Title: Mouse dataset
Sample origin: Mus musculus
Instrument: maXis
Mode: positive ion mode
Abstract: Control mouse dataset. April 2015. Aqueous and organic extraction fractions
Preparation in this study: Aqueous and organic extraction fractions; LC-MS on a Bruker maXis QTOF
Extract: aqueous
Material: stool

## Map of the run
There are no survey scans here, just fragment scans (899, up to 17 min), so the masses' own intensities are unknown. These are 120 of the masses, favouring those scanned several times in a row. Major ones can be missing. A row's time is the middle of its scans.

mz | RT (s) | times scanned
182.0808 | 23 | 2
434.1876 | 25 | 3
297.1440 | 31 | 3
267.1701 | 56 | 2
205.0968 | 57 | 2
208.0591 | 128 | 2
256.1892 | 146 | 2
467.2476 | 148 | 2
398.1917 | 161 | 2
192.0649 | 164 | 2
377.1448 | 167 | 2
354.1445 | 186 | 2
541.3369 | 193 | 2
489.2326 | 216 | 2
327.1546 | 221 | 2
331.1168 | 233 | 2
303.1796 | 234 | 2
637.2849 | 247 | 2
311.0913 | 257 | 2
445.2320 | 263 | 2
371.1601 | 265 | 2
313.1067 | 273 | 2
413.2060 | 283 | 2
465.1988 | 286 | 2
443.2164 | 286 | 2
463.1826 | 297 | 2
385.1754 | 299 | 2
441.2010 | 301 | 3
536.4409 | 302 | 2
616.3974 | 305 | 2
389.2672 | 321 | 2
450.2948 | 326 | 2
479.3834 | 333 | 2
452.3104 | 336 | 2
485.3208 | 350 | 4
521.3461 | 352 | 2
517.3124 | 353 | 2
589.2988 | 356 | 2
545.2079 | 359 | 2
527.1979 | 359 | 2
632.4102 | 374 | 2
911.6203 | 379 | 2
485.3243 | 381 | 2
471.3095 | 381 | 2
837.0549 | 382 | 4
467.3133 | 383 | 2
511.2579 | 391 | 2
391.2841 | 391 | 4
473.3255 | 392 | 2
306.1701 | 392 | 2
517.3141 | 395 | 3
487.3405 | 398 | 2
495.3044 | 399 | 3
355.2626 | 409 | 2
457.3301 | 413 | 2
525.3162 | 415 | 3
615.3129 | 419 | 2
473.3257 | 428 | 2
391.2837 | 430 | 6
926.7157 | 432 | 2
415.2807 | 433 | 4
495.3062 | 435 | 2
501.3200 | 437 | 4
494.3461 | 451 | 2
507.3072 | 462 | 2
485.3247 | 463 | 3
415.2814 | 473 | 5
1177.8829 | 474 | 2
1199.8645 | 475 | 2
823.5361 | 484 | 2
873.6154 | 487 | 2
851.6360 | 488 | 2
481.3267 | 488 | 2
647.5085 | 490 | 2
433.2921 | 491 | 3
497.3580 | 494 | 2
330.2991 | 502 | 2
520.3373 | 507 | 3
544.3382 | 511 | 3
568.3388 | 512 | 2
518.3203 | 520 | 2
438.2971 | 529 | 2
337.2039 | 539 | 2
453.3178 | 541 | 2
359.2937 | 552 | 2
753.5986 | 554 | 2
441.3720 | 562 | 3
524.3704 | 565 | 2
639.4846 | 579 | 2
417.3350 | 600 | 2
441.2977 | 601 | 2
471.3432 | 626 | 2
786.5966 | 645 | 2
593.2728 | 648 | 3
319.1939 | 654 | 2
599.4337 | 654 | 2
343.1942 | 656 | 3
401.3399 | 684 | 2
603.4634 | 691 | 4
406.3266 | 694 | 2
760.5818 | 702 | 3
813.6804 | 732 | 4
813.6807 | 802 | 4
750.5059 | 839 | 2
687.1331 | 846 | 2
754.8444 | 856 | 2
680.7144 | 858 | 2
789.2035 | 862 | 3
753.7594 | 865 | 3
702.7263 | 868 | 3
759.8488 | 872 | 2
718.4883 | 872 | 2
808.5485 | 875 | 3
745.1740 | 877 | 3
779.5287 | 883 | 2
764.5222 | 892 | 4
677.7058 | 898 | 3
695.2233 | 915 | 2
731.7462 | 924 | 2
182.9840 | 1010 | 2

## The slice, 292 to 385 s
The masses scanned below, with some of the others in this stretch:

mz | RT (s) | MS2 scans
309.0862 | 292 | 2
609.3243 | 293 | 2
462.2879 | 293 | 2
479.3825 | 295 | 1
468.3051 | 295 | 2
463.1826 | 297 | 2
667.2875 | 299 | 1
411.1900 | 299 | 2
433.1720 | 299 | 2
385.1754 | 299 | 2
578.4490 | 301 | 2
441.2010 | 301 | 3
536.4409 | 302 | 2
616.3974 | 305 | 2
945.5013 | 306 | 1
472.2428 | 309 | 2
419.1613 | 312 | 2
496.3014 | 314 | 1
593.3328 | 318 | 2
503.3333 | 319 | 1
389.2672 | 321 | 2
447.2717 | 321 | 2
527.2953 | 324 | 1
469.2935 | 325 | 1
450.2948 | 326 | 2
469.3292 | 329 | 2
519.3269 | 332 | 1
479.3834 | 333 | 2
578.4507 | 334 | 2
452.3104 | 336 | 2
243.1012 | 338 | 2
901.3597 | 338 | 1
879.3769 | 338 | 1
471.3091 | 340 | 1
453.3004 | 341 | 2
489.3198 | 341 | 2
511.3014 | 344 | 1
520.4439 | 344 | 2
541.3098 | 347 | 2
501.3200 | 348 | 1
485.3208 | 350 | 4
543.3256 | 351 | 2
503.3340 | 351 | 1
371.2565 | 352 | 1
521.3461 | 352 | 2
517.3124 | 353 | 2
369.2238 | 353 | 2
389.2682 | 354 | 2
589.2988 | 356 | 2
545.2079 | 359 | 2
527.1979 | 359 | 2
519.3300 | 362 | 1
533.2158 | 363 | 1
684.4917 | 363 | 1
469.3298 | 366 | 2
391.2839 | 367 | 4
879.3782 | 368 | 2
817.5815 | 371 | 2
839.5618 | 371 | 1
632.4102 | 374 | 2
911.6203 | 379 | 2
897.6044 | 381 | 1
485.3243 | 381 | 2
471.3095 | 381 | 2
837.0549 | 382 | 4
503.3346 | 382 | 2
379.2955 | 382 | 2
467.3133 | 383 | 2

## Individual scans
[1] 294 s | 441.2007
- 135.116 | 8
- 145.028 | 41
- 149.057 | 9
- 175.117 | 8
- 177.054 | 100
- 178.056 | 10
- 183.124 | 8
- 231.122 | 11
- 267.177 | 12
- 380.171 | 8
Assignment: [M+H]+ of C24H28N2O6; a weak lead is Diferuloyl putrescine, COc1cc(C=CC(=O)NCCCCNC(=O)C=Cc2ccc(O)c(OC)c2)ccc1O or something close to it. Likely class: Cinnamic acids and derivatives.
Candidates for C24H28N2O6 [M+H]+, with the chance of each: Diferuloyl putrescine, COc1cc(C=CC(=O)NCCCCNC(=O)C=Cc2ccc(O)c(OC)c2)ccc1O 0.38; COc1cc(C=CC(=O)N(CCCCN)C(=O)C=Cc2ccc(O)c(OC)c2)ccc1O 0.04; something else 0.58
Assigned peaks: 135.116 = C10H15+; 145.028 = C9H5O2+; 177.054 = C10H9O3+; 231.122 = C11H19O5+

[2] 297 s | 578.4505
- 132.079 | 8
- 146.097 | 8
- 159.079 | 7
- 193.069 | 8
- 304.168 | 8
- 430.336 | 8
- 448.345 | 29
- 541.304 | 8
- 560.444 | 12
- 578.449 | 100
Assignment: Composition C33H60N3O5+; not identified further. A better scan would help confirm this.

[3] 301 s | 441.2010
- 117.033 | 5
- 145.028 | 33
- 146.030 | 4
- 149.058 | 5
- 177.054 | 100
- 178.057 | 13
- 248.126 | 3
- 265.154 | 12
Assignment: Level 2: Diferuloyl putrescine | C24H28N2O6 | [M+H]+ | COc1cc(C=CC(=O)NCCCCNC(=O)C=Cc2ccc(O)c(OC)c2)ccc1O. (Benzenoids > Phenols).
Assigned peaks: 117.033 = C8H5O+; 145.028 = C9H5O2+; 149.058 = C9H9O2+ (*C=Cc1ccc(O)c(OC)c1); 177.054 = C10H9O3+ feruloyl acylium; 248.126 = C14H18NO3+ (*CCCCNC(=O)C=Cc1ccc(O)c(OC)c1); 265.154 = C14H21N2O3+ (*NCCCCNC(=O)C=Cc1ccc(O)c(OC)c1)

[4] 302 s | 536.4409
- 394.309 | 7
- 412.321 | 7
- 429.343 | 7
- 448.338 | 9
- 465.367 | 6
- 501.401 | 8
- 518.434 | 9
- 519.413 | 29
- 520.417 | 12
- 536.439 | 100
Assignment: C31H58N3O4+; most likely C31H57N3O4 as [M+H]+. No structure assigned. Likely class: Steroids and steroid derivatives.
Candidates for C31H57N3O4 [M+H]+, with the chance of each: CC(CCC(=O)NCCCNCCCCN)C1CCC2C3C(O)C(O)C4CC(O)CCC4(C)C3CCC12C (in silico) 0.14; something else 0.86
Assigned peaks: 448.338 = C27H46NO4+ loss of C4H12N2; 465.367 = C27H49N2O4+ loss of C4H9N; 501.401 = C31H53N2O3+ loss of H2O + NH3; 519.413 = C31H55N2O4+ loss of NH3; 536.439 = C31H58N3O4+ (precursor)

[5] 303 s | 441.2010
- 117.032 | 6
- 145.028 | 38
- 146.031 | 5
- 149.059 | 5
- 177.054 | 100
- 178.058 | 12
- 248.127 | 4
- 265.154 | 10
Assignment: Tentative: Diferuloyl putrescine (C24H28N2O6, [M+H]+), COc1cc(C=CC(=O)NCCCCNC(=O)C=Cc2ccc(O)c(OC)c2)ccc1O, or a close isomer. (Phenols).
Assigned peaks: 117.032 = C8H5O+; 145.028 = C9H5O2+; 149.059 = C9H9O2+; 177.054 = C10H9O3+; 248.127 = C14H18NO3+; 265.154 = C14H21N2O3+

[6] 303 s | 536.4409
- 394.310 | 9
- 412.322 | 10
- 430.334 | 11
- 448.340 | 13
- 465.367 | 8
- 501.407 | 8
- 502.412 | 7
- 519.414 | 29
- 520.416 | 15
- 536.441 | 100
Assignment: C31H58N3O4+; most likely C31H57N3O4 as [M+H]+. No structure assigned. Likely class: Steroids and steroid derivatives.
Candidates for C31H57N3O4 [M+H]+, with the chance of each: CC(CCC(=O)NCCCNCCCCN)C1CCC2C3C(O)C(O)C4CC(O)CCC4(C)C3CCC12C (in silico) 0.11; Spermidine-CA, CC(CCC(=O)NCCCNCCCCN)C1CCC2C3C(O)CC4CC(O)CCC4(C)C3CC(O)C12C (in silico) 0.03; something else 0.86
Assigned peaks: 448.340 = C27H46NO4+ loss of C4H12N2; 465.367 = C27H49N2O4+ loss of C4H9N; 502.412 = C31H54N2O3+•; 519.414 = C31H55N2O4+ loss of NH3; 536.441 = C31H58N3O4+ (precursor)

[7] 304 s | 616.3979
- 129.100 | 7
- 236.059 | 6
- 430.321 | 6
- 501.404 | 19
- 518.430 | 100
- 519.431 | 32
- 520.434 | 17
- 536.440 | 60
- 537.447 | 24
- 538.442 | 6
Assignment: C31H58N3O7S+; most likely C31H57N3O7S as [M+H]+. No structure assigned.
Candidates for C31H57N3O7S [M+H]+, with the chance of each: CC(CCC(=O)NCCCCNCCCN)C1CCC2C3C(O)CC4CC(OS(=O)(=O)O)CCC4(C)C3CC(O)C12C (in silico) 0.07; CC(CCC(=O)NCCCNCCCCN)C1CCC2C3C(O)CC4CC(OS(=O)(=O)O)CCC4(C)C3CC(O)C12C (in silico) 0.07; something else 0.86
Assigned peaks: 501.404 = C28H57N2O3S+; 518.430 = C31H56N3O3+ loss of H2O4S; 536.440 = C31H58N3O4+ loss of SO3

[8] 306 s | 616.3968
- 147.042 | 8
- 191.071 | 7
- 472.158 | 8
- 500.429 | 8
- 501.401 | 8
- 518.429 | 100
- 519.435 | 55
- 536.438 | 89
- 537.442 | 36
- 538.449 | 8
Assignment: C31H58N3O7S+; most likely C31H57N3O7S as [M+H]+. No structure assigned. A better scan would help confirm this.
Candidates for C31H57N3O7S [M+H]+, with the chance of each: CC(CCC(=O)NCCCCNCCCN)C1CCC2C3C(O)CC4CC(OS(=O)(=O)O)CCC4(C)C3CC(O)C12C (in silico) 0.06; CC(CCC(=O)NCCCNCCCCN)C1CCC2C3C(O)CC4CC(OS(=O)(=O)O)CCC4(C)C3CC(O)C12C (in silico) 0.06; something else 0.88
Assigned peaks: 500.429 = C29H58NO5+; 518.429 = C31H56N3O3+ loss of H2O4S; 519.435 = C31H57N3O3+•; 536.438 = C31H58N3O4+ loss of SO3

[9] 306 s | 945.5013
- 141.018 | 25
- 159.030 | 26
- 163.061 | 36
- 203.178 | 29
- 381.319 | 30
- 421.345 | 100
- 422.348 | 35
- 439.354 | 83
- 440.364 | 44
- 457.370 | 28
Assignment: C47H77O19+; most likely C47H76O19 as [M+H]+. No structure assigned.
Candidates for C47H76O19 [M+H]+, with the chance of each: Kudzusaponin SA2, CC1(C)CC2C3=CCC4C5(C)CCC(OC6OC(C(=O)O)C(O)C(O)C6OC6OC(CO)C(O)C(O)C6O)C(C)(CO)C5CCC4(C)C3(C)CCC2(C)C(OC2OCC(O)C(O)C2O)C1O 0.39; CC1(C)CC2C3=CCC4C5(C)CCC(OC6OC(C(=O)O)C(O)C(O)C6O)C(C)(CO)C5CCC4(C)C3(C)CCC2(C)C(OC2OCC(O)C(OC3OC(CO)C(O)C(O)C3O)C2O)C1O 0.09; CC1(C)CC2C3=CCC4C5(C)CCC(OC6OC(C(=O)O)C(O)C(O)C6OC6OC(CO)C(O)C(O)C6O)C(C)(CO)C5CCC4(C)C3(C)CCC2(C)C(O)C1OC1OCC(O)C(O)C1O 0.05; something else 0.47
Assigned peaks: 141.018 = C6H5O4+; 163.061 = C6H11O5+; 203.178 = C15H23+; 421.345 = C30H45O+; 439.354 = C30H47O2+; 440.364 = C30H48O2+•

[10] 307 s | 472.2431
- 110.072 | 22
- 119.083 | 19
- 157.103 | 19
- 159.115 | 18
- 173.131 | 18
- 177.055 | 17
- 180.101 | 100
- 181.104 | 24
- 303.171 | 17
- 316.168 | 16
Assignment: No confident match or formula.

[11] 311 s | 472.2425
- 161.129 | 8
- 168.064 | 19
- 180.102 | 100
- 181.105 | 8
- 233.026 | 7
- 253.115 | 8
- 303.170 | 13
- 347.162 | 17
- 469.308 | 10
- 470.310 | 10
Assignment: Best ion formula, uncertain: C25H34N3O6+.
Assigned peaks: 161.129 = C7H17N2O2+; 168.064 = C8H10NO3+; 180.102 = C10H14NO2+; 253.115 = C12H17N2O4+; 303.170 = C17H23N2O3+; 347.162 = C23H23O3+

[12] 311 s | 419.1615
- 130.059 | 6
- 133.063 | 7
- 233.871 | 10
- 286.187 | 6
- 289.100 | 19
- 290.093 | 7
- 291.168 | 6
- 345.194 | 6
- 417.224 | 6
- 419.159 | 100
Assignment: No confident match or formula.

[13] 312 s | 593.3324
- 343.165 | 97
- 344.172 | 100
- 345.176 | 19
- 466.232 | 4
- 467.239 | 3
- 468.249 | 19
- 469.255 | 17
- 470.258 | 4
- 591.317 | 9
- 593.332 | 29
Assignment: C33H45N4O6+; most likely C33H44N4O6 as [M+H]+. No structure assigned. Likely class: Tetrapyrroles and derivatives.
Candidates for C33H44N4O6 [M+H]+, with the chance of each: CCC1=C(C)C(=O)NC1CC1=NC(=Cc2[nH]c(CC3NC(=O)C(CC)C3C)c(C)c2CCC(=O)O)C(CCC(=O)O)=C1C (in silico) 0.12; CCC=C(C)C(Cc1[nH]c(C=C2N=C(CC3NC(=O)C(C)=C3CC)C(C)=C2CCC(=O)O)c(CCC(=O)O)c1C)NC=O 0.04; something else 0.84
Assigned peaks: 344.172 = C22H22N3O+; 469.255 = C28H37O6+; 593.332 = C33H45N4O6+ (precursor)

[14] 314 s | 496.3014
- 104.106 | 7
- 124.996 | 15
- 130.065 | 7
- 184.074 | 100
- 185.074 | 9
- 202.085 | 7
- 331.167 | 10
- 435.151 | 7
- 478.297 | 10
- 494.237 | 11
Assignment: A weak lead: PC 15:0, C23H46NO8P, [M+H]+.
Assigned peaks: 104.106 = C5H14NO+; 130.065 = C9H8N+; 202.085 = C12H12NO2+

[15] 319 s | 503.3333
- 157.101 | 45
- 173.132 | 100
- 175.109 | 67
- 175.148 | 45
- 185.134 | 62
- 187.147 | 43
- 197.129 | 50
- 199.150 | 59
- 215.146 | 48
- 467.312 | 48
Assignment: Best ion formula, uncertain: C30H47O6+.

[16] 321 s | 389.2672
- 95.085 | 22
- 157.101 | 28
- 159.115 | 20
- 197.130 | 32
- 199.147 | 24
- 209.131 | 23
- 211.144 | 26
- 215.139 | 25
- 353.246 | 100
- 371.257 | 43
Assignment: Composition C24H37O4+; not identified further. Likely class: Steroids and steroid derivatives.
Assigned peaks: 95.085 = C7H11+; 157.101 = C12H13+; 197.130 = C15H17+; 199.147 = C15H19+; 209.131 = C16H17+; 353.246 = C24H33O2+ loss of 2 H2O; 371.257 = C24H35O3+ loss of H2O

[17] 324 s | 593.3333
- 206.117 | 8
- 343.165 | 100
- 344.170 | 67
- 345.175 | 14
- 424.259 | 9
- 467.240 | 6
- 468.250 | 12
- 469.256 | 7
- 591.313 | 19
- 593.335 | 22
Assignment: [M+H]+ of C33H44N4O6; best candidate, uncertain: Urobilinogen, CCC1=C(C)C(Cc2[nH]c(Cc3[nH]c(CC4NC(=O)C(C)=C4CC)c(C)c3CCC(=O)O)c(CCC(=O)O)c2C)NC1=O. Likely class: Tetrapyrroles and derivatives.
Candidates for C33H44N4O6 [M+H]+, with the chance of each: Urobilinogen, CCC1=C(C)C(Cc2[nH]c(Cc3[nH]c(CC4NC(=O)C(C)=C4CC)c(C)c3CCC(=O)O)c(CCC(=O)O)c2C)NC1=O 0.52; CCC=C(C)C(Cc1[nH]c(C=C2N=C(CC3NC(=O)C(C)=C3CC)C(C)=C2CCC(=O)O)c(CCC(=O)O)c1C)NC=O 0.09; CCC1=C(C)C(Cc2[nH]c(Cc3[nH]c(CC4NC(=O)C(CC)=C4C)c(C)c3CCC(=O)O)c(CCC(=O)O)c2C)NC1=O 0.07; something else 0.32
Assigned peaks: 206.117 = C12H16NO2+; 343.165 = C19H23N2O4+; 467.240 = C28H35O6+; 469.256 = C28H37O6+; 593.335 = C33H45N4O6+ (precursor)

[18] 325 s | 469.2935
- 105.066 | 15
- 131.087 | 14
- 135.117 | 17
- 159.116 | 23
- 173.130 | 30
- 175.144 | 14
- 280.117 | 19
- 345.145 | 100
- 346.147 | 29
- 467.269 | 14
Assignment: Small ions: 159.116 C12H15+.

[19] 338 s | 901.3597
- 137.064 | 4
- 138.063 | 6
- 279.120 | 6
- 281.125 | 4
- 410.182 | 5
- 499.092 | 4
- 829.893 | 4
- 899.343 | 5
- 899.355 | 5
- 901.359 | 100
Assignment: Best ion formula, uncertain: C48H54N4NaO12+. This ion alone may not settle the call.
Assigned peaks: 138.063 = C4H9N3NaO+

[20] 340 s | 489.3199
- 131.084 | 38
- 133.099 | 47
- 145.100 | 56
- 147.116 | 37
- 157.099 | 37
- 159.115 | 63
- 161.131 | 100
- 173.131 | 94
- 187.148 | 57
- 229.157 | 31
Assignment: Composition C29H45O6+; not identified further.
Candidates for C29H44O6 [M+H]+, with the chance of each: CC1(C)CCC2(C(=O)O)CCC3=C(CCC4C3(C)CCC3C4(C)CC(O)C(O)C3(C)C(=O)O)C2C1 0.15; something else 0.85
Assigned peaks: 131.084 = C10H11+; 145.100 = C11H13+; 147.116 = C11H15+; 157.099 = C12H13+; 159.115 = C12H15+; 161.131 = C12H17+; 173.131 = C13H17+; 187.148 = C14H19+; 229.157 = C16H21O+

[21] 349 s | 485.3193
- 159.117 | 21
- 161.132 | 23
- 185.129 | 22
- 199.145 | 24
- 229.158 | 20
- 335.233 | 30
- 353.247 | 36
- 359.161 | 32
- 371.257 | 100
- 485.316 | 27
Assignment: Best ion formula, uncertain: C28H46NaO5+. A better scan would help confirm this.
Assigned peaks: 159.117 = C12H15+; 161.132 = C12H17+; 229.158 = C16H21O+; 335.233 = C22H32NaO+; 371.257 = C24H35O3+; 485.316 = C28H46NaO5+ (precursor)

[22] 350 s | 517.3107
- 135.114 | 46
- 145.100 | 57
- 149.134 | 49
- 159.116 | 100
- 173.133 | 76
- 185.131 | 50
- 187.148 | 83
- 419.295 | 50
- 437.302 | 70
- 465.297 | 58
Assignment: Best ion formula, uncertain: C30H45O7+. A better scan would help confirm this.

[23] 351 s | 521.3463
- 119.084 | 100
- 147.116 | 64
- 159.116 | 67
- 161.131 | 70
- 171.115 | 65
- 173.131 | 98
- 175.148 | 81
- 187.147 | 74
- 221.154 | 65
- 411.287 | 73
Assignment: C30H49O7+; most likely C30H48O7 as [M+H]+. No structure assigned.
Assigned peaks: 119.084 = C9H11+; 147.116 = C11H15+; 159.116 = C12H15+; 161.131 = C12H17+; 171.115 = C13H15+; 173.131 = C13H17+; 175.148 = C13H19+; 187.147 = C14H19+; 221.154 = C14H21O2+; 411.287 = C27H39O3+

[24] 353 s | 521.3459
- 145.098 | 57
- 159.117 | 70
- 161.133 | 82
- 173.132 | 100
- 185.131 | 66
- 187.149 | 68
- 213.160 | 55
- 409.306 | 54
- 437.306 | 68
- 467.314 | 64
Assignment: Best ion formula, uncertain: C30H49O7+.
Assigned peaks: 159.117 = C12H15+; 161.133 = C12H17+; 173.132 = C13H17+; 185.131 = C14H17+; 187.149 = C14H19+; 409.306 = C28H41O2+; 467.314 = C30H43O4+ loss of 3 H2O

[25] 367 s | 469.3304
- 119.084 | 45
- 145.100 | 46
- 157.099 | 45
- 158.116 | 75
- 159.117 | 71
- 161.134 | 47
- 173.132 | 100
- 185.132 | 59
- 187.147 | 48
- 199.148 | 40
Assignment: Composition C30H45O4+; not identified further.
Candidates for C30H44O4 [M+H]+, with the chance of each: Ganoderic acid dm, CC(=CCCC(C)C1CCC2(C)C3=C(CCC12C)C1(C)CCC(=O)C(C)(C)C1CC3=O)C(=O)O 0.06; C=C(C)C1CCC2C(=CC3C(=C)C(C(C)CCC=C(C)C(=O)O)CCC32C)C1(C)CCC(=O)O 0.06; C=C(C)C1CC=C2C(CCC3(C)C(C(C)CC4C=C(C)C(=O)O4)CCC23C)C1(C)CCC(=O)O 0.05; Kadsuracoccinic acid a, C=C(C)C1CCC2C(=CCC3(C)C(=C(C)CCC=C(C)C(=O)O)CCC23C)C1(C)CCC(=O)O 0.04; C=C(C=O)C1CCC2C3(C)CCC(C(C)CCC=C(C)C=O)C3(C)CCC23CC13CCC(=O)O 0.03; something else 0.76
Assigned peaks: 119.084 = C9H11+; 145.100 = C11H13+; 159.117 = C12H15+; 173.132 = C13H17+; 185.132 = C14H17+; 187.147 = C14H19+; 199.148 = C15H19+

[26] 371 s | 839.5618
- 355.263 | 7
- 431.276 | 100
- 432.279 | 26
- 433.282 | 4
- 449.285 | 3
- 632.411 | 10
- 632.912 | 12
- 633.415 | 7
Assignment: Composition C48H80NaO10+; not identified further. Likely class: Steroids and steroid derivatives.
Assigned peaks: 355.263 = C24H35O2+

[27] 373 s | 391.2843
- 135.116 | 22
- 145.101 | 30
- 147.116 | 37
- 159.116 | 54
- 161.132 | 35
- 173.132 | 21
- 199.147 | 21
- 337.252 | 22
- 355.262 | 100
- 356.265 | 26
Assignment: C24H39O4+; most likely C24H38O4 as [M+H]+. No structure assigned. Likely class: Steroids and steroid derivatives.
Candidates, with the chance of each: CC(CCC(=O)O)C1CCC2C3CC(=O)C4CC(O)CCC4(C)C3CCC12C as [M+H]+ 0.16; 3beta,7beta-Dihydroxychol-5-en-24-oic Acid, CC(CCC(=O)O)C1CCC2C3C(O)C=C4CC(O)CCC4(C)C3CCC12C as [M+H]+ 0.06; Muricholic acid, CC(CCC(=O)O)C1CCC2C3C(O)C(O)C4CC(O)CCC4(C)C3CCC12C as [M+H-H2O]+ 0.04; 12alpha-hydroxy-3-oxo-5beta-cholan-24-oate, CC(CCC(=O)O)C1CCC2C3CCC4CC(=O)CCC4(C)C3CC(O)C12C as [M+H]+ 0.04; something else 0.70
Assigned peaks: 135.116 = C10H15+; 145.101 = C11H13+; 147.116 = C11H15+; 159.116 = C12H15+; 161.132 = C12H17+; 173.132 = C13H17+; 199.147 = C15H19+; 337.252 = C24H33O+ loss of 3 H2O; 355.262 = C24H35O2+ loss of 2 H2O

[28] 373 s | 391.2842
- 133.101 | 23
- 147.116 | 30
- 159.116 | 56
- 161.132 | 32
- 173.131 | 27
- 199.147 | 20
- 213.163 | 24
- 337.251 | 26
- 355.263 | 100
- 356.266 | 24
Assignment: C24H39O4+; most likely C24H38O4 as [M+H]+. No structure assigned. Likely class: Steroids and steroid derivatives.
Candidates, with the chance of each: CC(CCC(=O)O)C1CCC2C3CC(=O)C4CC(O)CCC4(C)C3CCC12C as [M+H]+ 0.16; 3beta,7beta-Dihydroxychol-5-en-24-oic Acid, CC(CCC(=O)O)C1CCC2C3C(O)C=C4CC(O)CCC4(C)C3CCC12C as [M+H]+ 0.06; Muricholic acid, CC(CCC(=O)O)C1CCC2C3C(O)C(O)C4CC(O)CCC4(C)C3CCC12C as [M+H-H2O]+ 0.04; 12alpha-hydroxy-3-oxo-5beta-cholan-24-oate, CC(CCC(=O)O)C1CCC2C3CCC4CC(=O)CCC4(C)C3CC(O)C12C as [M+H]+ 0.04; something else 0.70
Assigned peaks: 133.101 = C10H13+; 147.116 = C11H15+; 159.116 = C12H15+; 161.132 = C12H17+; 173.131 = C13H17+; 199.147 = C15H19+; 213.163 = C16H21+; 337.251 = C24H33O+ loss of 3 H2O; 355.263 = C24H35O2+ loss of 2 H2O

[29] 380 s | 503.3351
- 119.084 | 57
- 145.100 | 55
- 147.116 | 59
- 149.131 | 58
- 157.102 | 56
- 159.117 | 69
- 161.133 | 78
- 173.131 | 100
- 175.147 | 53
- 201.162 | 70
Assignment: Composition C30H47O6+; not identified further. Likely class: Prenol lipids.
Assigned peaks: 119.084 = C9H11+; 145.100 = C11H13+; 147.116 = C11H15+; 149.131 = C11H17+; 157.102 = C12H13+; 159.117 = C12H15+; 173.131 = C13H17+; 175.147 = C13H19+; 201.162 = C15H21+

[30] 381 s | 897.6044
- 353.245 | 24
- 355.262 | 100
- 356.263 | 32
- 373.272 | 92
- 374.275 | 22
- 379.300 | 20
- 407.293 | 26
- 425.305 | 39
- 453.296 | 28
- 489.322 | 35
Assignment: Not annotated.

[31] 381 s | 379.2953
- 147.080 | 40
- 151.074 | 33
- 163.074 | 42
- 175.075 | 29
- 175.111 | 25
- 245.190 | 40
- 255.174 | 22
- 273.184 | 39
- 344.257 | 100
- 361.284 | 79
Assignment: Best ion formula, uncertain: C22H39N2O3+.
Assigned peaks: 147.080 = C10H11O+; 151.074 = C9H11O2+; 163.074 = C10H11O2+; 175.075 = C11H11O2+; 175.111 = C12H15O+; 245.190 = C17H25O+; 344.257 = C22H34NO2+ loss of H2O + NH3; 361.284 = C22H37N2O2+ loss of H2O

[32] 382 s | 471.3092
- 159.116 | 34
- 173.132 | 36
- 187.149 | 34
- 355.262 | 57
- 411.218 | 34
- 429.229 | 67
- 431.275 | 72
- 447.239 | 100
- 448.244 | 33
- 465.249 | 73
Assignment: Best ion formula, uncertain: C29H43O5+.
Assigned peaks: 159.116 = C12H15+; 173.132 = C13H17+; 355.262 = C24H35O2+; 431.275 = C26H39O5+ loss of C3H4

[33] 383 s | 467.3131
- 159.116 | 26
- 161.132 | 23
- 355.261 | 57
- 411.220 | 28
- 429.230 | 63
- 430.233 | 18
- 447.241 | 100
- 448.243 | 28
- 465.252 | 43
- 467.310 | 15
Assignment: Best ion formula, uncertain: C30H43O4+. This ion alone may not settle the call. Much of the strong signal is not assigned to this ion.

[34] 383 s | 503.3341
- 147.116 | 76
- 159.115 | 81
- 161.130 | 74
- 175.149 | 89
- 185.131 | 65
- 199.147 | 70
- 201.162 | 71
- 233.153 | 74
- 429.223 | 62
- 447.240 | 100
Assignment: Composition C30H47O6+; not identified further.

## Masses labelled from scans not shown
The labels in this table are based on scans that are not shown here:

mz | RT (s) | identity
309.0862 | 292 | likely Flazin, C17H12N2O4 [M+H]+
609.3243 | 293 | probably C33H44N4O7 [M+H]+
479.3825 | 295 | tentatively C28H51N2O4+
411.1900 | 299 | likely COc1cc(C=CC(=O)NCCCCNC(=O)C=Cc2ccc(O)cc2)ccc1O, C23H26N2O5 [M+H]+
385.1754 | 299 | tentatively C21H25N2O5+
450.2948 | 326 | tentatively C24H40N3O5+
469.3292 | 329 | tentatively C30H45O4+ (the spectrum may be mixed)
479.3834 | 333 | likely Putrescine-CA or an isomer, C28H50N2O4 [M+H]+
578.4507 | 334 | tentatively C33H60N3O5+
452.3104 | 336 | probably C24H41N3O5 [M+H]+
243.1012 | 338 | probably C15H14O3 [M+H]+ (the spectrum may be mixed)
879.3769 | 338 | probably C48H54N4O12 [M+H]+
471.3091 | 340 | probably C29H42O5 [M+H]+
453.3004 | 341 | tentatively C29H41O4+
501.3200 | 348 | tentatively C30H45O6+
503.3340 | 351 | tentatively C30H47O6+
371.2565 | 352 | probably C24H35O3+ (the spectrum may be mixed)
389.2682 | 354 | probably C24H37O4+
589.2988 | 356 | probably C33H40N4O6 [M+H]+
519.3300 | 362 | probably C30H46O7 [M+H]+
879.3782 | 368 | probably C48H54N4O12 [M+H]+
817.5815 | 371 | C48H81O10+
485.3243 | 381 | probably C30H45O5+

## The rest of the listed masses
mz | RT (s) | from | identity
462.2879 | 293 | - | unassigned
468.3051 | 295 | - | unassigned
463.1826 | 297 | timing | probably [M+Na]+ of the molecule that gives 441.2010 (putatively Diferuloyl putrescine)
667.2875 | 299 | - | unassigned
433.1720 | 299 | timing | probably [M+Na]+ of the molecule that gives 411.1900 (C23H26N2O5)
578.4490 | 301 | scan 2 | probably C33H60N3O5+
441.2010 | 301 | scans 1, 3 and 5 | putatively Diferuloyl putrescine, C24H28N2O6 [M+H]+
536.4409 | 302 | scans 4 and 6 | probably C31H57N3O4 [M+H]+
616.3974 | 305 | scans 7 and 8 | probably C31H57N3O7S [M+H]+
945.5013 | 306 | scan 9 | probably C47H76O19 [M+H]+
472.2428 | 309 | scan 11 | tentatively C25H34N3O6+
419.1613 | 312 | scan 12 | unassigned
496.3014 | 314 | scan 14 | tentatively PC 15:0, C23H46NO8P [M+H]+
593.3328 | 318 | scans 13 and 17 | tentatively Urobilinogen, C33H44N4O6 [M+H]+
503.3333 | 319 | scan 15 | tentatively C30H47O6+
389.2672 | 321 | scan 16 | C24H37O4+
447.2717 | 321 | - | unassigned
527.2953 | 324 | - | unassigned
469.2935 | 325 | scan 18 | unassigned
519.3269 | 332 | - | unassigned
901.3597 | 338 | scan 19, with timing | probably [M+Na]+ of the molecule that gives 879.3769 (C48H54N4O12)
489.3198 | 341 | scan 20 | C29H45O6+
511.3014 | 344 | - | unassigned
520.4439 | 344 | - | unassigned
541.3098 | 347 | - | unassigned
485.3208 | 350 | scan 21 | tentatively C28H46NaO5+
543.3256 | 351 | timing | probably [M+Na]+ of the molecule that gives 521.3461 (C30H48O7)
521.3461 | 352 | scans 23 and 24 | probably C30H48O7 [M+H]+
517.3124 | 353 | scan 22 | tentatively C30H45O7+
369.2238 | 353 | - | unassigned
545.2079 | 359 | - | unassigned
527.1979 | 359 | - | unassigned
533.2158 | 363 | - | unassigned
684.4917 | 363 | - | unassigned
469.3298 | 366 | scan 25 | C30H45O4+
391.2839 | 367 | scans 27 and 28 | probably C24H38O4 [M+H]+
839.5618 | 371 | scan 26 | C48H80NaO10+
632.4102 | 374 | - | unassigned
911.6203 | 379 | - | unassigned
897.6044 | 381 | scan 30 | unassigned
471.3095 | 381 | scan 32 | tentatively C29H43O5+
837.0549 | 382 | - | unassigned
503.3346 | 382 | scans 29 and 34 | C30H47O6+
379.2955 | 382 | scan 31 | tentatively C22H39N2O3+
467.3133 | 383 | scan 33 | tentatively C30H43O4+ (the spectrum may be mixed)

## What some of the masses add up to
- At 299 s, 2 masses probably come from one molecule, likely COc1cc(C=CC(=O)NCCCCNC(=O)C=Cc2ccc(O)cc2)ccc1O (C23H26N2O5): 411.1900 [M+H]+ and 433.1720 [M+Na]+.
- At 301 s, 2 masses probably come from one molecule, putatively Diferuloyl putrescine (C24H28N2O6): 441.2010 [M+H]+ and 463.1826 [M+Na]+.
- At 338 s, 2 masses probably come from one molecule, C48H54N4O12: 879.3769 [M+H]+ and 901.3597 [M+Na]+.
- At 352 s, 2 masses probably come from one molecule, C30H48O7: 521.3461 [M+H]+ and 543.3256 [M+Na]+.